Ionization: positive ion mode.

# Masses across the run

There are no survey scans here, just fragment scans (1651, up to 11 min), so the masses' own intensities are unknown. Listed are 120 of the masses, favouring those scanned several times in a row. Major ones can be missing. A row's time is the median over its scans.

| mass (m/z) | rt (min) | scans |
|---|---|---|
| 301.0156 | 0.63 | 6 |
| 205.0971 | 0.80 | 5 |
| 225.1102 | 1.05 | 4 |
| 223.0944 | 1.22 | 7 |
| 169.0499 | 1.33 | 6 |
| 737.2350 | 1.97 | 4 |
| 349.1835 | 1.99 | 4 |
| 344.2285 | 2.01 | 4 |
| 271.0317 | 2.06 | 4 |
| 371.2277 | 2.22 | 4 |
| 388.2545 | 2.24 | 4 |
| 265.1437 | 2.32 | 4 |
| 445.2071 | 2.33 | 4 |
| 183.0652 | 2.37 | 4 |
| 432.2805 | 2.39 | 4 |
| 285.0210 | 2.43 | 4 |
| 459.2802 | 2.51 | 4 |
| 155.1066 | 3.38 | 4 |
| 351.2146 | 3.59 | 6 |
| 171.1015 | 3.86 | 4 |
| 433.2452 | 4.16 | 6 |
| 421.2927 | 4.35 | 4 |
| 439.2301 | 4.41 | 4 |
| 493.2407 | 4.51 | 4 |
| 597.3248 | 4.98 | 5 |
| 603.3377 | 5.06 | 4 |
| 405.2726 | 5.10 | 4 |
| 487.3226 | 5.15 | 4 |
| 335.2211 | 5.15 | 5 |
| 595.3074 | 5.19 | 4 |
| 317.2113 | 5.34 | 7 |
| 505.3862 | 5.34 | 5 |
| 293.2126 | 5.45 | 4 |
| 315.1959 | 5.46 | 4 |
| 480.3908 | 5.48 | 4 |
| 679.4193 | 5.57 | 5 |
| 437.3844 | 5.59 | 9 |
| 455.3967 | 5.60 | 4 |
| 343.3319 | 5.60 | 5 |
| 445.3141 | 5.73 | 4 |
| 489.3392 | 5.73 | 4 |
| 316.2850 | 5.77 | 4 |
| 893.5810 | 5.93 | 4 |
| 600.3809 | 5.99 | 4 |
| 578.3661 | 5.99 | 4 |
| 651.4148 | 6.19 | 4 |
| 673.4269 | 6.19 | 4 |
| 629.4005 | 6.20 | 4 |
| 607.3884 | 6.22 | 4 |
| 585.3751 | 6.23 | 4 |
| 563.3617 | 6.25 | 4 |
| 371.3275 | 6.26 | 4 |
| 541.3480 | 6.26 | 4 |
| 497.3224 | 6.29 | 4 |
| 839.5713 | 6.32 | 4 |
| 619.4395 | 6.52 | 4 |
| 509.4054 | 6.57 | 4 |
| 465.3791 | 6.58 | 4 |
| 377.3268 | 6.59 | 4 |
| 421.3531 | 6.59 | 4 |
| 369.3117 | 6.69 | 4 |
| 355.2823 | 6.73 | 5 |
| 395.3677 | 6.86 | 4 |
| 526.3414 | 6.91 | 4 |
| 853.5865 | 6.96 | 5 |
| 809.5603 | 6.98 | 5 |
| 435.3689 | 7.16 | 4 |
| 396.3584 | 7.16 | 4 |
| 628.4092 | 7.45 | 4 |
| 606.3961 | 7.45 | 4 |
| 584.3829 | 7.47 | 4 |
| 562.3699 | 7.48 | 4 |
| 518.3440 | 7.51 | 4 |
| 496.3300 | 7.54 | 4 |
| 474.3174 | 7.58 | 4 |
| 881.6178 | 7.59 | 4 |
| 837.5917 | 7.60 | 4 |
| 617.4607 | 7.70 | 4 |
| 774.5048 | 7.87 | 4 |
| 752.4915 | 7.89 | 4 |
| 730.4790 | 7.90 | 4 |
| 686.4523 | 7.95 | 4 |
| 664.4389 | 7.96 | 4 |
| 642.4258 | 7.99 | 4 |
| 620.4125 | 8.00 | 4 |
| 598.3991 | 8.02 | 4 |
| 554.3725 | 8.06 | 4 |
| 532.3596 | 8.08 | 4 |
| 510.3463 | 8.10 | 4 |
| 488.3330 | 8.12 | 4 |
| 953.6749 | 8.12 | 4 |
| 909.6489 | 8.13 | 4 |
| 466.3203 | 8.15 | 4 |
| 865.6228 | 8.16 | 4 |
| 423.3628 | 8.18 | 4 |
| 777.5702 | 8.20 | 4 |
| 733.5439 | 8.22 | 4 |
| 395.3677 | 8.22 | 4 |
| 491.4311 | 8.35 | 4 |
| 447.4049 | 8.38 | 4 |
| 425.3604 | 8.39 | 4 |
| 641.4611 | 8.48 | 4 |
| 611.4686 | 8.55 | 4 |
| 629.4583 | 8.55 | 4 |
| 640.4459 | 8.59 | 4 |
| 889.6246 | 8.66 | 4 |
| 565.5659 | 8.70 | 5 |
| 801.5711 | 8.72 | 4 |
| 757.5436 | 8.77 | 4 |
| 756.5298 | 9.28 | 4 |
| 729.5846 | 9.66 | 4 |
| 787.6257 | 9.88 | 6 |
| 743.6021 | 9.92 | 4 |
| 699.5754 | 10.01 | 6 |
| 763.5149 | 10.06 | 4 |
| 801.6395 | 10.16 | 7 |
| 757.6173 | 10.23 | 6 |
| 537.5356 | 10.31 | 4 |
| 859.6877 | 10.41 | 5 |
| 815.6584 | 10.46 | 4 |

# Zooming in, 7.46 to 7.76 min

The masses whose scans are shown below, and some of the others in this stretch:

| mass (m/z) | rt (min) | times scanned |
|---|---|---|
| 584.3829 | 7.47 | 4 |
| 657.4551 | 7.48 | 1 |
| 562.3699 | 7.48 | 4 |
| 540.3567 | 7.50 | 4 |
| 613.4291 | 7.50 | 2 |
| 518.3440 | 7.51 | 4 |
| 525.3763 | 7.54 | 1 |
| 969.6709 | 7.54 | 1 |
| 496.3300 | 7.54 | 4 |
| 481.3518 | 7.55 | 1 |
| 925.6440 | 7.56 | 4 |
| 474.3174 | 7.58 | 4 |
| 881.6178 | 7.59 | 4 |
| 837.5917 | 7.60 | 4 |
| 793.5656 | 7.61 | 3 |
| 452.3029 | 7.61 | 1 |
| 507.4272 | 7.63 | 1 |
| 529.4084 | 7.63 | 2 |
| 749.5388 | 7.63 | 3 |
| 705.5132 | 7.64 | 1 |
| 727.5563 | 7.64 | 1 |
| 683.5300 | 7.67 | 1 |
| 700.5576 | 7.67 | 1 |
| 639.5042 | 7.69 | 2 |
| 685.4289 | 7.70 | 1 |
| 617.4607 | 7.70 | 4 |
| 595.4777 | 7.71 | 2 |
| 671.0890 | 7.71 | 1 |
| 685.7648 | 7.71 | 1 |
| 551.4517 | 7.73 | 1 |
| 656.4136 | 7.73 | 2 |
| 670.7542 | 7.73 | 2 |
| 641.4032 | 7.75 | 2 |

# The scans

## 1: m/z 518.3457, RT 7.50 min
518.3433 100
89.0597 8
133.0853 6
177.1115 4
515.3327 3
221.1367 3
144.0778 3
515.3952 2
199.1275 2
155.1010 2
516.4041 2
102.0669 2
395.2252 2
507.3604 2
Low-mass fragments fit 89.0597 C4H9O2+. Possible markers: 89.0597 (polyethylene glycol unit).

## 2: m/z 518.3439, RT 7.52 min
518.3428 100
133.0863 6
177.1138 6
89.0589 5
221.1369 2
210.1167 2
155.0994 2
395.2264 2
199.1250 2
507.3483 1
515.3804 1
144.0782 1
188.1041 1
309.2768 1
Low-mass fragments fit 89.0589 C4H9O2+. Possible markers: 89.0589 (polyethylene glycol unit).

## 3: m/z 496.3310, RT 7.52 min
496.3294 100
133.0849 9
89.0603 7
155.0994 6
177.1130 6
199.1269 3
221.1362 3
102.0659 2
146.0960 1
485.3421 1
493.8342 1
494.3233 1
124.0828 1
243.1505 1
Low-mass fragments fit 146.0960 C10H12N+, 102.0659 C3H8N3O+, 89.0603 C4H9O2+. Possible markers: 89.0603 (polyethylene glycol unit).

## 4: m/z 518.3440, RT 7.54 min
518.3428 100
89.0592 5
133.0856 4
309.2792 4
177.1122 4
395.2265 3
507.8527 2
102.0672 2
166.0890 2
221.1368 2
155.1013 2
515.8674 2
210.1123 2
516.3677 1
Low-mass fragments fit 89.0592 C4H9O2+. Possible markers: 89.0592 (polyethylene glycol unit). Ranked ion formulas (unconfirmed): C25H48N3O8+ 0.09.

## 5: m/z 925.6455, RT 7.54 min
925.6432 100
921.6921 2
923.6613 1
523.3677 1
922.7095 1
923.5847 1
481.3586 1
Best ion formula, uncertain: C46H94NaO16+. This ion alone may not settle the call.

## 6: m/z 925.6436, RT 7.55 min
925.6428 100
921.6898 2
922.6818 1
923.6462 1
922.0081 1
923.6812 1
Best ion formula, uncertain: C46H94NaO16+. This ion alone may not settle the call.

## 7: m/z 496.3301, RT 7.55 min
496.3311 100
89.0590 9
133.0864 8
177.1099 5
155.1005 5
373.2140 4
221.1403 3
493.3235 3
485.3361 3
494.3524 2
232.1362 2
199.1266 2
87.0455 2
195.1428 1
Low-mass fragments fit 89.0590 C4H9O2+. Possible markers: 89.0590 (polyethylene glycol unit).

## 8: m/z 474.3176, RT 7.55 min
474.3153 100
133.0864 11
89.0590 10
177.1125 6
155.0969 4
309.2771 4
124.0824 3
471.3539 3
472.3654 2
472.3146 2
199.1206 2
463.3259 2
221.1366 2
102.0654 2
Low-mass fragments fit 102.0654 C3H8N3O+, 89.0590 C4H9O2+. Possible markers: 89.0590 (polyethylene glycol unit).

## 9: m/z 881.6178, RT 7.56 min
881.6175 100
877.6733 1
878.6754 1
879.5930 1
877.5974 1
Best ion formula, uncertain: C44H90NaO15+. This ion alone may not settle the call.

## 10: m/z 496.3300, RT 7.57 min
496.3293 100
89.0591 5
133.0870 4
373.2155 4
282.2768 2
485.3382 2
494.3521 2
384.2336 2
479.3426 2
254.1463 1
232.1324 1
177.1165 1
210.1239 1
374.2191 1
Low-mass fragments fit 89.0591 C4H9O2+. Possible markers: 89.0591 (polyethylene glycol unit).

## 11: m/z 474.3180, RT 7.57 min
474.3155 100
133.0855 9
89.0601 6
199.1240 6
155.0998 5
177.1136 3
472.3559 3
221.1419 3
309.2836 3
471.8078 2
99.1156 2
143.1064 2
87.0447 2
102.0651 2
Low-mass fragments fit 143.1064 C8H15O2+, 89.0601 C4H9O2+. Possible markers: 89.0601 (polyethylene glycol unit).

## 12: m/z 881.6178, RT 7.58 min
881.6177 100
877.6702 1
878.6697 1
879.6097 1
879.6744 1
Best ion formula, uncertain: C44H90NaO15+. This ion alone may not settle the call.

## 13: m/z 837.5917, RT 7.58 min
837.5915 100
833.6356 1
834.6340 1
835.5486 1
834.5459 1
Best ion formula, uncertain: C42H86NaO14+. This ion alone may not settle the call.

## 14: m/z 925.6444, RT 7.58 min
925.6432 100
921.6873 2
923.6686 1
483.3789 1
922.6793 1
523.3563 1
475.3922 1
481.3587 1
Best ion formula, uncertain: C46H94NaO16+. This ion alone may not settle the call.

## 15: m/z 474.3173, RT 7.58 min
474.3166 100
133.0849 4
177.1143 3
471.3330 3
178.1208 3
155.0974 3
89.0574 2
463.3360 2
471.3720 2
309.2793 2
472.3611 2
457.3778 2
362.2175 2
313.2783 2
Not annotated.

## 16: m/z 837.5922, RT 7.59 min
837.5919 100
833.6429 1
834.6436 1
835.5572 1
Best ion formula, uncertain: C42H86NaO14+. This ion alone may not settle the call.

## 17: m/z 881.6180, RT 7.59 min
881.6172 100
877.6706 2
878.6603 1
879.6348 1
Best ion formula, uncertain: C44H90NaO15+. This ion alone may not settle the call.

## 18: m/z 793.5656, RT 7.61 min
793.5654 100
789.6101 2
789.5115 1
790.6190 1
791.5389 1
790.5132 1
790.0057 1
Best ion formula, uncertain: C40H82NaO13+. This ion alone may not settle the call.

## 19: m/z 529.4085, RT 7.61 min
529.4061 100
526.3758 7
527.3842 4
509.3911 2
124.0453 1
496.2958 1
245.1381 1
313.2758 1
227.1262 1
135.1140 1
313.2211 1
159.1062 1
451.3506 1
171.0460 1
Best ion formula, uncertain: C28H58NaO7+. This ion alone may not settle the call.

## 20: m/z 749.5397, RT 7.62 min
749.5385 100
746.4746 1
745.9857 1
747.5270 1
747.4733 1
Best ion formula, uncertain: C38H78NaO12+. This ion alone may not settle the call.

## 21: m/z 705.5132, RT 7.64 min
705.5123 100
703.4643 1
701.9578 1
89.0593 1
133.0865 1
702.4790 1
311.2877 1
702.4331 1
Best ion formula, uncertain: C36H74NaO11+. This ion alone may not settle the call.

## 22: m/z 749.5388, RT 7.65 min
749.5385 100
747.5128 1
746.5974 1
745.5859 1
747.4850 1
Best ion formula, uncertain: C38H78NaO12+. This ion alone may not settle the call.

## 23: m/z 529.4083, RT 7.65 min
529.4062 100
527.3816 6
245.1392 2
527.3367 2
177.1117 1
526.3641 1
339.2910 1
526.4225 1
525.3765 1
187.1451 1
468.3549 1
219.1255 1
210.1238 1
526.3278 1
Best ion formula, uncertain: C28H58NaO7+. This ion alone may not settle the call.

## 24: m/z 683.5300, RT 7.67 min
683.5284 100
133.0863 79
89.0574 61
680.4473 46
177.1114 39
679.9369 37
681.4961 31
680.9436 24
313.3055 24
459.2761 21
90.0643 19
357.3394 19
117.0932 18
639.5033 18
C36H75O11+; most likely C36H74O11 as [M+H]+. No structure assigned. Much of the strong signal is not assigned to this ion.

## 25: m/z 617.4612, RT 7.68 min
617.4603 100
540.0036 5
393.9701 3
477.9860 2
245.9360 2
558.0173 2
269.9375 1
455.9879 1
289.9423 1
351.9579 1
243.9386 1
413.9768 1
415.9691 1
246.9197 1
Best ion formula, uncertain: C32H66NaO9+. This ion alone may not settle the call.

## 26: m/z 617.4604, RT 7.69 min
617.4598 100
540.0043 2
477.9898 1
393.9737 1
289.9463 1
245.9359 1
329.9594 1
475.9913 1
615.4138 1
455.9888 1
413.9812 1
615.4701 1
Best ion formula, uncertain: C32H66NaO9+. This ion alone may not settle the call.

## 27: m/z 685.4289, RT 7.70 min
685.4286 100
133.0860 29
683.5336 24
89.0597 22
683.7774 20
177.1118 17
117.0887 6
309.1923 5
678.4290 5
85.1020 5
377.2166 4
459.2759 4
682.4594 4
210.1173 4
Low-mass fragments fit 89.0597 C4H9O2+. Possible markers: 89.0597 (polyethylene glycol unit).

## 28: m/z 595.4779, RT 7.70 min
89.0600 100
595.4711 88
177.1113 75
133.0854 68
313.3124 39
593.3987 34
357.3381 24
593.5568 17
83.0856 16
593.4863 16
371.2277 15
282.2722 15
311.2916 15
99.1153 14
Low-mass fragments fit 89.0600 C4H9O2+, 83.0856 C6H11+. Possible markers: 89.0600 (polyethylene glycol unit).

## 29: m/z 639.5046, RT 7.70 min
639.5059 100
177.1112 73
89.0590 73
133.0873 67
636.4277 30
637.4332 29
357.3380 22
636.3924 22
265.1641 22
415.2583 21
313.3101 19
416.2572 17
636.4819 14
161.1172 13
Best ion formula, uncertain: C34H71O10+. A better scan would help confirm this.

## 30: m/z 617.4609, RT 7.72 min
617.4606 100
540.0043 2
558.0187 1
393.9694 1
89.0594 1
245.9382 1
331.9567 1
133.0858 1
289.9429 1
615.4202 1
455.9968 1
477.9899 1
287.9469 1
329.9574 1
Best ion formula, uncertain: C32H66NaO9+. This ion alone may not settle the call.

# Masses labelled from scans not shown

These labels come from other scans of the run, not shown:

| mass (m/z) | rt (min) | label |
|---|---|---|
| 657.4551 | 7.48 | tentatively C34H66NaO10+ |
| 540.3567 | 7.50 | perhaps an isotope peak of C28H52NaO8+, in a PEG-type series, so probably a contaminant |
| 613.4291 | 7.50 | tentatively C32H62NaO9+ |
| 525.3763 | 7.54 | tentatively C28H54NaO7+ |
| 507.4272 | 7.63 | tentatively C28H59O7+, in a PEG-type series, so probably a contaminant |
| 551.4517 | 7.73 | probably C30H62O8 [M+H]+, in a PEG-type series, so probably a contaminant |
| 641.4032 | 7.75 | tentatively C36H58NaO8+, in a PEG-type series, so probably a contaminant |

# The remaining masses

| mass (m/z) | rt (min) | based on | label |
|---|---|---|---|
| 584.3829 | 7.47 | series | probably an ethoxylated polymer, in a series 44.026 Da apart in neutral mass |
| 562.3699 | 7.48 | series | probably an ethoxylated polymer, in a series 44.026 Da apart in neutral mass |
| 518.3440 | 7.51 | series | probably an ethoxylated polymer, in a series 44.026 Da apart in neutral mass |
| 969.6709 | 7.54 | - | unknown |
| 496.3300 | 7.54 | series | probably an ethoxylated polymer, in a series 44.026 Da apart in neutral mass |
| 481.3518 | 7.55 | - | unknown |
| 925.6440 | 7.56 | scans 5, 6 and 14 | tentatively C46H94NaO16+ |
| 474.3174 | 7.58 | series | probably an ethoxylated polymer, in a series 44.026 Da apart in neutral mass |
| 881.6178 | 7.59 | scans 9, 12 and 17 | tentatively C44H90NaO15+ |
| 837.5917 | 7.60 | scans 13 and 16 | tentatively C42H86NaO14+ |
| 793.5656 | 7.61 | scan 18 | tentatively C40H82NaO13+ |
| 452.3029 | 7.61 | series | probably an ethoxylated polymer, in a series 44.026 Da apart in neutral mass |
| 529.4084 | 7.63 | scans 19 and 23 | tentatively C28H58NaO7+ |
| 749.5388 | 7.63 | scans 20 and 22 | tentatively C38H78NaO12+ |
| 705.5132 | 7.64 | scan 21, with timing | probably [M+Na]+ of the molecule that gives 683.5300 (C36H74O11), in a PEG-type series, so probably a contaminant |
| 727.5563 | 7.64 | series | probably an ethoxylated polymer, in a series 44.026 Da apart in neutral mass |
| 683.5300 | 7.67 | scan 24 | probably C36H74O11 [M+H]+ (the spectrum may be mixed), in a PEG-type series, so probably a contaminant |
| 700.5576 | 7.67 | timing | probably [M+NH4]+ of the molecule that gives 683.5300 (C36H74O11), in a PEG-type series, so probably a contaminant |
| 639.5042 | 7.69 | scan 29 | tentatively C34H71O10+, in a PEG-type series, so probably a contaminant |
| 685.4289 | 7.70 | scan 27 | unknown |
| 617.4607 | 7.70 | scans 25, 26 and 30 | tentatively C32H66NaO9+ |
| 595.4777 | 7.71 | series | probably an ethoxylated polymer, in a series 44.026 Da apart in neutral mass |
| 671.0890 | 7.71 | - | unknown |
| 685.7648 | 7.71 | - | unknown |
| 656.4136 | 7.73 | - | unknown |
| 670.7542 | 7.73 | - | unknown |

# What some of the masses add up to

- At 7.67 min, 3 masses probably come from one molecule, C36H74O11, in a PEG-type series, so probably a contaminant: 683.5300 [M+H]+, 705.5132 [M+Na]+ and 700.5576 [M+NH4]+.